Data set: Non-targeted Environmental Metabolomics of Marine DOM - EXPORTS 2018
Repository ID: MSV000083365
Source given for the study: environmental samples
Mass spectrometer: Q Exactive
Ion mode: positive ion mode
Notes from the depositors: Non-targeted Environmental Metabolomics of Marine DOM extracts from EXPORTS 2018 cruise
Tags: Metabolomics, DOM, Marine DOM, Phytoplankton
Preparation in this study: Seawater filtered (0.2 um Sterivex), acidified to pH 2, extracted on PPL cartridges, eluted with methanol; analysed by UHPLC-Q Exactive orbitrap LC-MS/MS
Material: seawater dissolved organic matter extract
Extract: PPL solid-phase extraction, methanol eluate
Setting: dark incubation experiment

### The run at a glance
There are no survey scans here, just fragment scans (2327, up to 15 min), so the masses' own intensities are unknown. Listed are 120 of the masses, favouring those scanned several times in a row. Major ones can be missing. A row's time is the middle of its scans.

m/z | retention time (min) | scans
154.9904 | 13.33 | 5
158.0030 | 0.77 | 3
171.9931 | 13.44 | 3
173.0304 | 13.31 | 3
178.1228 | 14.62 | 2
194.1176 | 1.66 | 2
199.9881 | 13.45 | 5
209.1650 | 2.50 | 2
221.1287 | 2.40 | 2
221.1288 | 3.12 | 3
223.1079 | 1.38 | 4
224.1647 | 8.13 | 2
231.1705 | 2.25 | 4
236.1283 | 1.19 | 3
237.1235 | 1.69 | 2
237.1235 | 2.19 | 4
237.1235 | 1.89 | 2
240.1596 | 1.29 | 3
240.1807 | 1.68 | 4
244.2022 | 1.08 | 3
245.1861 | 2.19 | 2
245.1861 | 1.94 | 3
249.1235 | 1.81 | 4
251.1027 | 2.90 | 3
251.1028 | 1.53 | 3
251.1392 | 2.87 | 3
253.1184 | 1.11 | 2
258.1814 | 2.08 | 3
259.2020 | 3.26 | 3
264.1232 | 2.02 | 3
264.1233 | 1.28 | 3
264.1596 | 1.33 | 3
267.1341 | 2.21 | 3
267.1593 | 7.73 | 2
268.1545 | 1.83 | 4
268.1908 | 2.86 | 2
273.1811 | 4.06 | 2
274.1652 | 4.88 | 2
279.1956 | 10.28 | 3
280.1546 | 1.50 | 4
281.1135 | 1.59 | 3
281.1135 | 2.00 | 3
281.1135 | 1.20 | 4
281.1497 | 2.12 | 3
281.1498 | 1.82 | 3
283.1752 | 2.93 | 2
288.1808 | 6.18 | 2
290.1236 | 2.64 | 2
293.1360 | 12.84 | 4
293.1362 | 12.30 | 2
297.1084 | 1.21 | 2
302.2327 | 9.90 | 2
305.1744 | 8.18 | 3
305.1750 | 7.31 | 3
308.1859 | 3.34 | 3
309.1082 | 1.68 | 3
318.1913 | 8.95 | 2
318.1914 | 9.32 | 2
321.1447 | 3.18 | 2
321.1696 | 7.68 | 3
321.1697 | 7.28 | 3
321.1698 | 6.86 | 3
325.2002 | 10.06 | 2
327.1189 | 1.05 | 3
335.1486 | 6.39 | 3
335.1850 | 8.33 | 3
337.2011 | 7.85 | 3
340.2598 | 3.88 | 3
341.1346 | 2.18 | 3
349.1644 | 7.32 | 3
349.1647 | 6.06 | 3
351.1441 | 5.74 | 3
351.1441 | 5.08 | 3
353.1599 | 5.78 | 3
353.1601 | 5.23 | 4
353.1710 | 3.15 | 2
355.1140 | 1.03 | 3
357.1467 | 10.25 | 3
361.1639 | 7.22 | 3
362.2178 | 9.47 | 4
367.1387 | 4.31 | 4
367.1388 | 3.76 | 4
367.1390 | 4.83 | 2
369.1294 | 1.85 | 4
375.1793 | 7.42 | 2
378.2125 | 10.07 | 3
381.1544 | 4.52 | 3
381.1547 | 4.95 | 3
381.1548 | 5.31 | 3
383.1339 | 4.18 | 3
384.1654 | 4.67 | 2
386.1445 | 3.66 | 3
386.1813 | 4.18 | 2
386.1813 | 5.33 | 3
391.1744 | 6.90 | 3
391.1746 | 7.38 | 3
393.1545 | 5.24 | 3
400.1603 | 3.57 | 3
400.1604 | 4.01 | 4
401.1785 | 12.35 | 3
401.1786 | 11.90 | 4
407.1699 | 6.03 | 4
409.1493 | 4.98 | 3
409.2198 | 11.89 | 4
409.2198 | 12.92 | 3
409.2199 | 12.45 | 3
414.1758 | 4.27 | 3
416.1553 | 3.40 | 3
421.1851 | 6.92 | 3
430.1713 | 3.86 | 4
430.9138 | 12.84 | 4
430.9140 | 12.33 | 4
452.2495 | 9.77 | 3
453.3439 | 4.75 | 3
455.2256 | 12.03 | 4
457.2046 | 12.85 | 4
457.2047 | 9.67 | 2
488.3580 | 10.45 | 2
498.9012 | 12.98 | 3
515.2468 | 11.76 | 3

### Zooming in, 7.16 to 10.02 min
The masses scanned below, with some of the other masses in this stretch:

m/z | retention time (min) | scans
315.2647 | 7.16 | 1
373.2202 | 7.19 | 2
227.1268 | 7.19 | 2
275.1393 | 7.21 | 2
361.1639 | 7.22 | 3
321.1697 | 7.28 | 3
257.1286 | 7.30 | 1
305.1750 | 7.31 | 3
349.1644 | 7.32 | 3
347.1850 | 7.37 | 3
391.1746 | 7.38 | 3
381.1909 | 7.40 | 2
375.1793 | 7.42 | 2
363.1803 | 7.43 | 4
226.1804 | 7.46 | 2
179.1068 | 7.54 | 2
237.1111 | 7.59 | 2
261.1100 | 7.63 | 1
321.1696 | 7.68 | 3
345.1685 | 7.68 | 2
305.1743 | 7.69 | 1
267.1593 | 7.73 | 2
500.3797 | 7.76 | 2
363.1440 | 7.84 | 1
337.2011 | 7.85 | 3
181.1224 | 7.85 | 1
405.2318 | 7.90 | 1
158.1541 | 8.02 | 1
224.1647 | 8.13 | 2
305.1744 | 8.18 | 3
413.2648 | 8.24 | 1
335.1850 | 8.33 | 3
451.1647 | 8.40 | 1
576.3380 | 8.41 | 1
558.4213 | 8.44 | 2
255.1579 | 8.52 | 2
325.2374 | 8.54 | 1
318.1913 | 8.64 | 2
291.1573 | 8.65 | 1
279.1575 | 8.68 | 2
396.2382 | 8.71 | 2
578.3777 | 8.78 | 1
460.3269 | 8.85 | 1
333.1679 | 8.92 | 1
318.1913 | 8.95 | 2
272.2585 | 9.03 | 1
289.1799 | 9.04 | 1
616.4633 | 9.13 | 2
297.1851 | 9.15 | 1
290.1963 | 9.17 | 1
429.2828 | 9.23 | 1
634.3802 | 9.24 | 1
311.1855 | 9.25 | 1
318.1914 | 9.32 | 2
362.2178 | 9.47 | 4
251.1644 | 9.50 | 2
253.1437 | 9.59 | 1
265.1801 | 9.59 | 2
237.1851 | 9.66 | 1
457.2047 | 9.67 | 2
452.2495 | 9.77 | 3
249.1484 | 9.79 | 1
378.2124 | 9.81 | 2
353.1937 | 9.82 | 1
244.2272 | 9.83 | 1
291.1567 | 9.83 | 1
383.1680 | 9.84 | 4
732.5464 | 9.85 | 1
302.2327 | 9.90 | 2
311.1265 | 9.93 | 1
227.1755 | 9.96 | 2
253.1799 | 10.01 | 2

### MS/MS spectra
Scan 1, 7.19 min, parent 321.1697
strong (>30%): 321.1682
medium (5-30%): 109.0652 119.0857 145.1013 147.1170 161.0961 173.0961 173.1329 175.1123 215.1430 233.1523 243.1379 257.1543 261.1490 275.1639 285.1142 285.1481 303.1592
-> Ion formula C18H25O5+; adduct and structure open.
Assigned peaks:
321.1682: C18H25O5+ precursor
303.1592: C18H23O4+ loss of H2O
285.1481: C18H21O3+ loss of 2 H2O
275.1639: C17H23O3+ loss of CH2O2
261.1490: C16H21O3+ loss of C2H4O2
257.1543: C17H21O2+ loss of CH2O2 + H2O
243.1379: C16H19O2+ loss of C2H6O3
215.1430: C15H19O+
175.1123: C12H15O+
173.1329: C13H17+
173.0961: C12H13O+
161.0961: C11H13O+
147.1170: C11H15+
145.1013: C11H13+
119.0857: C9H11+
109.0652: C7H9O+

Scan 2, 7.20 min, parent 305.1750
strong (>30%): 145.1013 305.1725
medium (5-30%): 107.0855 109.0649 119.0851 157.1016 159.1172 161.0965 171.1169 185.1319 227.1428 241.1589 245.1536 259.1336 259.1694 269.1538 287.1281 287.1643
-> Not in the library, but it fragments like parthenolide (C=C1C(=O)OC2C1CCC(C)=CCCC1(C)OC21) offset by +56.0262 = +C3H4O. Likely C18H24O4, observed as [M+H]+. The formula is firmer than the structure.
Assigned peaks:
305.1725: C18H25O4+ precursor
287.1643: C18H23O3+ loss of H2O
269.1538: C18H21O2+ loss of 2 H2O
259.1694: C17H23O2+ loss of CH2O2
259.1336: C16H19O3+ loss of C2H6O
245.1536: C16H21O2+ loss of C2H4O2
241.1589: C17H21O+ loss of CH2O2 + H2O
227.1428: C16H19O+ loss of C2H6O3
185.1319: C14H17+
171.1169: C13H15+
161.0965: C11H13O+
159.1172: C12H15+
157.1016: C12H13+
145.1013: C11H13+
119.0851: C9H11+
109.0649: C7H9O+
107.0855: C8H11+

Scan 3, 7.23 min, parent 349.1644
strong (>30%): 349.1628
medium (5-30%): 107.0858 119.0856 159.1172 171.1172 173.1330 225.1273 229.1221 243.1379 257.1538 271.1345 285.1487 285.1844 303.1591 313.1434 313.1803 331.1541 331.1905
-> Ion formula C19H25O6+; adduct and structure open.
Assigned peaks:
349.1628: C19H25O6+ precursor
331.1541: C19H23O5+ loss of H2O
313.1434: C19H21O4+ loss of 2 H2O
303.1591: C18H23O4+ loss of CH2O2
285.1487: C18H21O3+ loss of CH2O2 + H2O
257.1538: C17H21O2+ loss of C2H4O4
243.1379: C16H19O2+
229.1221: C15H17O2+
225.1273: C16H17O+
173.1330: C13H17+
171.1172: C13H15+
159.1172: C12H15+
119.0856: C9H11+
107.0858: C8H11+

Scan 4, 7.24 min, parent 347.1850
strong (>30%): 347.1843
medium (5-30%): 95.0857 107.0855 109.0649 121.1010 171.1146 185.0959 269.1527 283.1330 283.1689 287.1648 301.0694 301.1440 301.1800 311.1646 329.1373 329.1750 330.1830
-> Ion formula C20H27O5+; adduct and structure open.
Assigned peaks:
347.1843: C20H27O5+ precursor
330.1830: C20H26O4+•
329.1750: C20H25O4+ loss of H2O
311.1646: C20H23O3+ loss of 2 H2O
301.1800: C19H25O3+ loss of CH2O2
301.1440: C18H21O4+ loss of C2H6O
287.1648: C18H23O3+ loss of C2H4O2
283.1689: C19H23O2+ loss of CH2O2 + H2O
283.1330: C18H19O3+
185.0959: C13H13O+
121.1010: C9H13+
109.0649: C7H9O+
107.0855: C8H11+
95.0857: C7H11+

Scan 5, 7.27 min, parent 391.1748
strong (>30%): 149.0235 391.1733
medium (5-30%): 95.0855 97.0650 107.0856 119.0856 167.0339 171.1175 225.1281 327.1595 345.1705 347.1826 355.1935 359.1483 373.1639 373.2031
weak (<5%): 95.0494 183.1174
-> C21H27O7+; most likely C21H26O7 as [M+H]+. No structure assigned.
Assigned peaks:
391.1733: C21H27O7+ precursor
373.1639: C21H25O6+ loss of H2O
359.1483: C20H23O6+ loss of CH4O
345.1705: C20H25O5+ loss of CH2O2
327.1595: C20H23O4+ loss of CH2O2 + H2O
225.1281: C16H17O+
183.1174: C14H15+
171.1175: C13H15+
167.0339: C8H7O4+
149.0235: C8H5O3+
119.0856: C9H11+
107.0856: C8H11+
97.0650: C6H9O+
95.0855: C7H11+
95.0494: C6H7O+

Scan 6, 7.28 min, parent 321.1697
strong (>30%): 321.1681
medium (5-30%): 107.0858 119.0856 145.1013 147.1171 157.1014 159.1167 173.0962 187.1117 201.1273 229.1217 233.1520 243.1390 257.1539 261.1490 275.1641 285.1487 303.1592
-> Ion formula C18H25O5+; adduct and structure open.
Assigned peaks:
321.1681: C18H25O5+ precursor
303.1592: C18H23O4+ loss of H2O
285.1487: C18H21O3+ loss of 2 H2O
275.1641: C17H23O3+ loss of CH2O2
261.1490: C16H21O3+ loss of C2H4O2
257.1539: C17H21O2+ loss of CH2O2 + H2O
243.1390: C16H19O2+ loss of C2H6O3
229.1217: C15H17O2+ loss of C3H8O3
201.1273: C14H17O+
187.1117: C13H15O+
173.0962: C12H13O+
159.1167: C12H15+
157.1014: C12H13+
147.1171: C11H15+
145.1013: C11H13+
119.0856: C9H11+
107.0858: C8H11+

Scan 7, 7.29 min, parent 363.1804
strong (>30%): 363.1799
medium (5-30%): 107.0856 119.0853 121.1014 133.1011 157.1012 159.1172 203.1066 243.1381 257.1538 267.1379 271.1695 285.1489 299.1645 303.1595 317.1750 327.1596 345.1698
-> Ion formula C20H27O6+; adduct and structure open.
Assigned peaks:
363.1799: C20H27O6+ precursor
345.1698: C20H25O5+ loss of H2O
327.1596: C20H23O4+ loss of 2 H2O
317.1750: C19H25O4+ loss of CH2O2
303.1595: C18H23O4+ loss of C2H4O2
299.1645: C19H23O3+ loss of CH2O2 + H2O
285.1489: C18H21O3+ loss of C2H6O3
271.1695: C18H23O2+ loss of C2H4O4
267.1379: C18H19O2+
257.1538: C17H21O2+
243.1381: C16H19O2+
203.1066: C13H15O2+
159.1172: C12H15+
157.1012: C12H13+
133.1011: C10H13+
121.1014: C9H13+
119.0853: C9H11+
107.0856: C8H11+

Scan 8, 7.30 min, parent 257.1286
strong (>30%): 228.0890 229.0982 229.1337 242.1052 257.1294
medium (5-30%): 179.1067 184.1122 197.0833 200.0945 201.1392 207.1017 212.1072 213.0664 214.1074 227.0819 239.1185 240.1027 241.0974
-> Ion formula C15H17N2O2+; adduct and structure open.
Assigned peaks:
257.1294: C15H17N2O2+ precursor
242.1052: C14H14N2O2+•
241.0974: C14H13N2O2+ loss of CH4
240.1027: C15H14NO2+ loss of NH3
239.1185: C15H15N2O+ loss of H2O
229.1337: C14H17N2O+ loss of CO
229.0982: C13H13N2O2+ loss of C2H4
228.0890: C13H12N2O2+•
227.0819: C13H11N2O2+ loss of C2H6
213.0664: C12H9N2O2+ loss of C3H8
212.1072: C14H14NO+ loss of CH3NO
201.1392: C13H17N2+ loss of C2O2
200.0945: C12H12N2O+•
197.0833: C13H11NO+•
184.1122: C13H14N+ loss of C2H3NO2
179.1067: C11H15O2+ loss of C4H2N2

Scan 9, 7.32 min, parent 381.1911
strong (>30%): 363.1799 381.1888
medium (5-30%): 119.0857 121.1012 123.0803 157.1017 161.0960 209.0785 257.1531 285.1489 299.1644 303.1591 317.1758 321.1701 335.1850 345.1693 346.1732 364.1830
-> C20H29O7+; most likely C20H28O7 as [M+H]+. No structure assigned.
Assigned peaks:
381.1888: C20H29O7+ precursor
363.1799: C20H27O6+ loss of H2O
345.1693: C20H25O5+ loss of 2 H2O
335.1850: C19H27O5+ loss of CH2O2
321.1701: C18H25O5+ loss of C2H4O2
317.1758: C19H25O4+ loss of CH2O2 + H2O
303.1591: C18H23O4+ loss of C2H6O3
299.1644: C19H23O3+
285.1489: C18H21O3+
257.1531: C17H21O2+
161.0960: C11H13O+
157.1017: C12H13+
121.1012: C9H13+
119.0857: C9H11+

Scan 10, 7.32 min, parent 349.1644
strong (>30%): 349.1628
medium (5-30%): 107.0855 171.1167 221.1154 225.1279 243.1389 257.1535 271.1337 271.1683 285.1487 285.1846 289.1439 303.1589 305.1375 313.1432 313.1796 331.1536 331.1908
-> Ion formula C19H25O6+; adduct and structure open.
Assigned peaks:
349.1628: C19H25O6+ precursor
331.1536: C19H23O5+ loss of H2O
313.1432: C19H21O4+ loss of 2 H2O
303.1589: C18H23O4+ loss of CH2O2
289.1439: C17H21O4+ loss of C2H4O2
285.1487: C18H21O3+ loss of CH2O2 + H2O
271.1337: C17H19O3+ loss of C2H6O3
257.1535: C17H21O2+ loss of C2H4O4
243.1389: C16H19O2+
225.1279: C16H17O+
171.1167: C13H15+
107.0855: C8H11+

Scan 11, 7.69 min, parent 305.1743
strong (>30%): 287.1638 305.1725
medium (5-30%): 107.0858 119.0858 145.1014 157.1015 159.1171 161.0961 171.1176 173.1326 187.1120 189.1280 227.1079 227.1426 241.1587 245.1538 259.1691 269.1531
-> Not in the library, but it fragments like Damsin (C=C1C(=O)OC2C1CCC(C)C1CCC(=O)C12C) offset by +56.0262 = +C3H4O. That gives C18H24O4 ([M+H]+). The formula is firmer than the structure.
Assigned peaks:
305.1725: C18H25O4+ precursor
287.1638: C18H23O3+ loss of H2O
269.1531: C18H21O2+ loss of 2 H2O
259.1691: C17H23O2+ loss of CH2O2
245.1538: C16H21O2+ loss of C2H4O2
241.1587: C17H21O+ loss of CH2O2 + H2O
227.1426: C16H19O+ loss of C2H6O3
189.1280: C13H17O+
187.1120: C13H15O+
171.1176: C13H15+
161.0961: C11H13O+
159.1171: C12H15+
157.1015: C12H13+
145.1014: C11H13+
119.0858: C9H11+
107.0858: C8H11+

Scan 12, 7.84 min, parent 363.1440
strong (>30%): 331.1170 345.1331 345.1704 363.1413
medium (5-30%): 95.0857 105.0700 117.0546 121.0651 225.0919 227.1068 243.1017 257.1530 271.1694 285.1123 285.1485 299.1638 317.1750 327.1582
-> Neutral losses: H2O to 345.1331, CH4O to 331.1170. By mass alone: 121.0651 C8H9O+, 117.0546 C5H9O3+, 105.0700 C8H9+, 95.0857 C7H11+. No confident formula. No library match.

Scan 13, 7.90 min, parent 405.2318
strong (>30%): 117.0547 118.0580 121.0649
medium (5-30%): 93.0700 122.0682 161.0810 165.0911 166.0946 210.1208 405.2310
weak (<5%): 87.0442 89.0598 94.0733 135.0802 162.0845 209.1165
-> C19H34NO8+; most likely C19H30O8 as [M+NH4]+. No structure assigned. What was isolated is the M+1 isotope of that ion.

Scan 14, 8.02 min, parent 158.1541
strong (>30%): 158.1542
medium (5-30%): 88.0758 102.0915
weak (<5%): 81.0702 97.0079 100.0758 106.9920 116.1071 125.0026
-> C9H20NO+; most likely C9H19NO as [M+H]+. No structure assigned.
Assigned peaks:
158.1542: C9H20NO+ precursor
116.1071: C6H14NO+ loss of C3H6
102.0915: C5H12NO+ loss of C4H8
88.0758: C4H10NO+ loss of C5H10

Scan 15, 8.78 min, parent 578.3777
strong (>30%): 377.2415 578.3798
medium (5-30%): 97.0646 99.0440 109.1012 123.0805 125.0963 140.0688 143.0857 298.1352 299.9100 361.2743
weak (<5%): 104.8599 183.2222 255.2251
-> By mass alone: 143.0857 C11H11+, 125.0963 C8H13O+, 109.1012 C8H13+, 99.0440 C5H7O2+, 97.0646 C6H9O+. No confident formula. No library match.

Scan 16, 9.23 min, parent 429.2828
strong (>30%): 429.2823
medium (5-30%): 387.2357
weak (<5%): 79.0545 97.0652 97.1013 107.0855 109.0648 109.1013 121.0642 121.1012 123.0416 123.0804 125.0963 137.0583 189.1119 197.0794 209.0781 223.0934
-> C21H42NaO7+; most likely C21H42O7 as [M+Na]+. No structure assigned. This ion alone may not settle the call.
Assigned peaks:
429.2823: C21H42NaO7+ precursor
387.2357: C18H36NaO7+ loss of C3H6
197.0794: C8H14NaO4+
189.1119: C9H17O4+
137.0583: C6H10NaO2+
125.0963: C8H13O+
123.0416: C5H8NaO2+
121.1012: C9H13+
121.0642: C8H9O+
109.1013: C8H13+
109.0648: C7H9O+
107.0855: C8H11+
97.1013: C7H13+
97.0652: C6H9O+
79.0545: C6H7+

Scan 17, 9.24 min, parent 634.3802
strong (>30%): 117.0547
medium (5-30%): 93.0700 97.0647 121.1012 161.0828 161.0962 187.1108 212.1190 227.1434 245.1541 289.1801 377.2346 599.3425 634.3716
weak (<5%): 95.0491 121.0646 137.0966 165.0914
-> C31H56NO12+; most likely C31H52O12 as [M+NH4]+. No structure assigned.
Assigned peaks:
599.3425: C31H51O11+ loss of H2O + NH3
289.1801: C18H25O3+
245.1541: C16H21O2+
227.1434: C16H19O+
165.0914: C10H13O2+
161.0962: C11H13O+
137.0966: C9H13O+
121.1012: C9H13+
121.0646: C8H9O+
117.0547: C5H9O3+
97.0647: C6H9O+
95.0491: C6H7O+
93.0700: C7H9+

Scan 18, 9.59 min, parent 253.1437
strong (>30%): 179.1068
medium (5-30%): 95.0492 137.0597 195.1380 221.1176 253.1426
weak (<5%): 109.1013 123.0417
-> C14H21O4+; most likely C14H20O4 as [M+H]+. No structure assigned.
Assigned peaks:
253.1426: C14H21O4+ precursor
221.1176: C13H17O3+ loss of CH4O
195.1380: C12H19O2+ loss of C2H2O2
179.1068: C11H15O2+ loss of C3H6O2
137.0597: C8H9O2+
95.0492: C6H7O+

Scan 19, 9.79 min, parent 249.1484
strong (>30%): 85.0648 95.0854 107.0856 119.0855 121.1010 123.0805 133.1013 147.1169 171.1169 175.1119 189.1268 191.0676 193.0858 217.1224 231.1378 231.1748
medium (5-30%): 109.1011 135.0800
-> Neutral losses: H2O to 231.1378, CH4O to 217.1224, C4H8 to 193.0858, C2H4O2 to 189.1268. By mass alone: 171.1169 C13H15+, 147.1169 C11H15+, 133.1013 C10H13+, 121.1010 C9H13+, 119.0855 C9H11+, 109.1011 C8H13+, 107.0856 C8H11+, 95.0854 C7H11+, 85.0648 C5H9O+. No confident formula. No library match.

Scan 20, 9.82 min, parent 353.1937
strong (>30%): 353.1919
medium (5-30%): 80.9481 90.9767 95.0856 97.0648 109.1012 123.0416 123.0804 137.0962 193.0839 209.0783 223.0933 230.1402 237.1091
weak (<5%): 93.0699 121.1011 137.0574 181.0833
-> Best ion formula, uncertain: C17H30NaO6+.
Assigned peaks:
353.1919: C17H30NaO6+ precursor
237.1091: C11H18NaO4+
223.0933: C10H16NaO4+
209.0783: C9H14NaO4+
193.0839: C9H14NaO3+
181.0833: C8H14NaO3+
137.0962: C9H13O+
137.0574: C6H10NaO2+
123.0416: C5H8NaO2+
121.1011: C9H13+
109.1012: C8H13+
97.0648: C6H9O+
95.0856: C7H11+
93.0699: C7H9+

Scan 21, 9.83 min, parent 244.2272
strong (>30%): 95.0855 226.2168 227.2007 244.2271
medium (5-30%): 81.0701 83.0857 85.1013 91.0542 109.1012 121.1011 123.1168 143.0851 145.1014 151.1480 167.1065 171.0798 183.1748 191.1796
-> Tentatively N-lauroylethanolamine, CCCCCCCCCCCC(=O)NCCO or a related isomer (C14H29NO2, [M+H]+). Class: Organonitrogen compounds.
Assigned peaks:
244.2271: C14H30NO2+ precursor
227.2007: C14H27O2+ loss of NH3
226.2168: C14H28NO+ loss of H2O
191.1796: C14H23+ loss of 2 H2O + NH3
183.1748: C12H23O+ loss of C2H7NO
151.1480: C11H19+
123.1168: C9H15+
121.1011: C9H13+
109.1012: C8H13+
95.0855: C7H11+
91.0542: C7H7+
85.1013: C6H13+
83.0857: C6H11+
81.0701: C6H9+

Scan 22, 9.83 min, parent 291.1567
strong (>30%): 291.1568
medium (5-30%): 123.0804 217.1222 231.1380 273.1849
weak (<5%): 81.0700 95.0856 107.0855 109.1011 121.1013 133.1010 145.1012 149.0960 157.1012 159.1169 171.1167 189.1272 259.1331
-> C15H24NaO4+; most likely C15H24O4 as [M+Na]+. No structure assigned.
Assigned peaks:
291.1568: C15H24NaO4+ precursor
231.1380: C15H19O2+
217.1222: C14H17O2+
189.1272: C13H17O+
171.1167: C13H15+
159.1169: C12H15+
157.1012: C12H13+
149.0960: C10H13O+
145.1012: C11H13+
133.1010: C10H13+
121.1013: C9H13+
109.1011: C8H13+
107.0855: C8H11+
95.0856: C7H11+
81.0700: C6H9+

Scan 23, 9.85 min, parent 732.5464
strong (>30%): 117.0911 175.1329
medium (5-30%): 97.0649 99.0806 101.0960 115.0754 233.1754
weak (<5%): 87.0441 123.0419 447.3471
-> [M+NH4]+ of C36H74O13, probably PPG (12), CC(O)COC(C)COC(C)COC(C)COC(C)COC(C)COC(C)COC(C)COC(C)COC(C)COC(C)COC(C)CO. Class: Organooxygen compounds.
Assigned peaks:
233.1754: C12H25O4+
175.1329: C9H19O3+
117.0911: C6H13O2+
115.0754: C6H11O2+
101.0960: C6H13O+
99.0806: C6H11O+
97.0649: C6H9O+
Chance of each structure for C36H74O13 [M+NH4]+:
PPG (12), CC(O)COC(C)COC(C)COC(C)COC(C)COC(C)COC(C)COC(C)COC(C)COC(C)COC(C)COC(C)CO 89%
other 11%

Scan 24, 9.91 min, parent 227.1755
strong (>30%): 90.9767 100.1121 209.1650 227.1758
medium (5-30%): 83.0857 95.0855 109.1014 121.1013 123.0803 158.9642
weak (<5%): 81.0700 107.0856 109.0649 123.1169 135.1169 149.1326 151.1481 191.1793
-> Tentatively 1,8-diazacyclotetradecane-2,7-dione, O=C1CCCCC(=O)NCCCCCCN1 (C12H22N2O2, [M+H]+). A better scan would help confirm this.
Assigned peaks:
227.1758: C12H23N2O2+ precursor
209.1650: C12H21N2O+ loss of H2O
151.1481: C11H19+ loss of CH4N2O2
123.1169: C9H15+
121.1013: C9H13+
109.1014: C8H13+
107.0856: C8H11+
100.1121: C6H14N+
95.0855: C7H11+
83.0857: C6H11+
Chance of each structure for C12H22N2O2 [M+H]+:
1,8-diazacyclotetradecane-2,7-dione, O=C1CCCCC(=O)NCCCCCCN1 59%
other 41%

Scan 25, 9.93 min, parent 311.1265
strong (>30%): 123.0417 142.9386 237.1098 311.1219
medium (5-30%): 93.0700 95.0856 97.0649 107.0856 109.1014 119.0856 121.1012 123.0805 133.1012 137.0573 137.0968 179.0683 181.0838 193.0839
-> By mass alone: 133.1012 C10H13+, 121.1012 C9H13+, 119.0856 C9H11+, 109.1014 C8H13+, 107.0856 C8H11+, 97.0649 C6H9O+, 95.0856 C7H11+, 93.0700 C7H9+. No confident formula. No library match.

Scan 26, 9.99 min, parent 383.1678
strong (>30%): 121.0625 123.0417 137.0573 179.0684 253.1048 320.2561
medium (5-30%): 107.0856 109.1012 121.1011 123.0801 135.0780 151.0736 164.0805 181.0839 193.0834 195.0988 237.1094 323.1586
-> C17H28NaO8+; most likely C17H28O8 as [M+Na]+. No structure assigned.
Assigned peaks:
253.1048: C11H18NaO5+
237.1094: C11H18NaO4+
195.0988: C9H16NaO3+
193.0834: C9H14NaO3+
181.0839: C8H14NaO3+
179.0684: C8H12NaO3+
151.0736: C7H12NaO2+
137.0573: C6H10NaO2+
135.0780: C7H12NaO+
123.0417: C5H8NaO2+
121.1011: C9H13+
121.0625: C6H10NaO+
109.1012: C8H13+
107.0856: C8H11+

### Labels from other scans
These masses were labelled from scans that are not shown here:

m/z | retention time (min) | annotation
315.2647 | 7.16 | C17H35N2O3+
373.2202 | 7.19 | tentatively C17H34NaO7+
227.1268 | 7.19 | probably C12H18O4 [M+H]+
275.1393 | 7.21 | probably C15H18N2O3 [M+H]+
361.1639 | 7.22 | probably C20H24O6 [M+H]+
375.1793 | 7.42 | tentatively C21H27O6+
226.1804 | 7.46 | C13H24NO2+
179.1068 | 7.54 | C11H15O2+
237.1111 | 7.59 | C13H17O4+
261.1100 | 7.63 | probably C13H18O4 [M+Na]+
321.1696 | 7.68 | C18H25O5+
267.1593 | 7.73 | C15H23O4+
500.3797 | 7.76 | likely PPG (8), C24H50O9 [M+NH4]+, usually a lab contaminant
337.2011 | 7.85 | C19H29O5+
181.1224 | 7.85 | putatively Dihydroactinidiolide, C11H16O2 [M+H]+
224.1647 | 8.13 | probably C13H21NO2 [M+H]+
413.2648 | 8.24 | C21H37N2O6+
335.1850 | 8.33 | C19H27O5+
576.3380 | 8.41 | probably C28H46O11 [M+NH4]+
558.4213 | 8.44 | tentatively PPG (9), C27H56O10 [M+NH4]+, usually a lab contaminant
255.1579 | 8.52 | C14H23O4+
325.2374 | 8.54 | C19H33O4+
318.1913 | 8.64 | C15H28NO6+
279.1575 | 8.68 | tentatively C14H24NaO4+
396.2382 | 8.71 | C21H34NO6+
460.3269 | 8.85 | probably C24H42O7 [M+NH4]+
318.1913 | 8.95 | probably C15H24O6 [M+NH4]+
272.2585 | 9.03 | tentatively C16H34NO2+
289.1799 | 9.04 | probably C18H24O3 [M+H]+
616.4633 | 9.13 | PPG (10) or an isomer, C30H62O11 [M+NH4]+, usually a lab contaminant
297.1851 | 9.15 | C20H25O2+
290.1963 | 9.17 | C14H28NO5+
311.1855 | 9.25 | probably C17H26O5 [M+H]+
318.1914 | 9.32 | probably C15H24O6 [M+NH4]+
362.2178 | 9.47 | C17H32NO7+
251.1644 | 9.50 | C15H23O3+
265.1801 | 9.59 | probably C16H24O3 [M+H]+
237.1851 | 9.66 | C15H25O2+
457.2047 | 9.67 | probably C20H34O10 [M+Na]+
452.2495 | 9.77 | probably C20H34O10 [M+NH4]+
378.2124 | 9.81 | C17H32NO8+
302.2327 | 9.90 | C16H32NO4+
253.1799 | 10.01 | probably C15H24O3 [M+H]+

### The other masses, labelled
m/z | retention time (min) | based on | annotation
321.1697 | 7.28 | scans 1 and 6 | C18H25O5+
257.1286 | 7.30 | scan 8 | C15H17N2O2+
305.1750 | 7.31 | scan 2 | probably C18H24O4 [M+H]+
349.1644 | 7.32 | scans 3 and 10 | C19H25O6+
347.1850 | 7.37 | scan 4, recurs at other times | C20H27O5+ (perhaps background, or a peak's tail)
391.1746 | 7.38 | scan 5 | probably C21H26O7 [M+H]+
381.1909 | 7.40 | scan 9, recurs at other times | probably C20H28O7 [M+H]+ (perhaps background, or a peak's tail)
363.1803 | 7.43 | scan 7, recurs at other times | C20H27O6+ (perhaps background, or a peak's tail)
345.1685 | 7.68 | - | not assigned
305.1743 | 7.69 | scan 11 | probably C18H24O4 [M+H]+
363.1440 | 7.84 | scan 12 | not assigned
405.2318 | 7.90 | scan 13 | perhaps an isotope peak of C19H34NO8+
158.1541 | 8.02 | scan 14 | probably C9H19NO [M+H]+
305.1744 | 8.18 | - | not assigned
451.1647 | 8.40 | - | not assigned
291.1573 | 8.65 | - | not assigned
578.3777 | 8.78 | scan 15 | not assigned
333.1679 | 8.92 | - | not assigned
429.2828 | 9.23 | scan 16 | probably C21H42O7 [M+Na]+
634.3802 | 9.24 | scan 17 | probably C31H52O12 [M+NH4]+
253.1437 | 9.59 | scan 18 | probably C14H20O4 [M+H]+
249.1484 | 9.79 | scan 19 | not assigned
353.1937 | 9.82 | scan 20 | tentatively C17H30NaO6+
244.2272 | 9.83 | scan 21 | tentatively N-lauroylethanolamine or an isomer, C14H29NO2 [M+H]+
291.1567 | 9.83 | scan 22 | probably C15H24O4 [M+Na]+
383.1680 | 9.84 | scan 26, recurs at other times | probably C17H28O8 [M+Na]+ (perhaps background, or a peak's tail)
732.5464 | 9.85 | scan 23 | likely PPG (12), C36H74O13 [M+NH4]+, usually a lab contaminant
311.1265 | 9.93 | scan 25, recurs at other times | not assigned (perhaps background, or a peak's tail)
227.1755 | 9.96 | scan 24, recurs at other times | tentatively 1,8-diazacyclotetradecane-2,7-dione, C12H22N2O2 [M+H]+, usually a lab contaminant (perhaps background, or a peak's tail)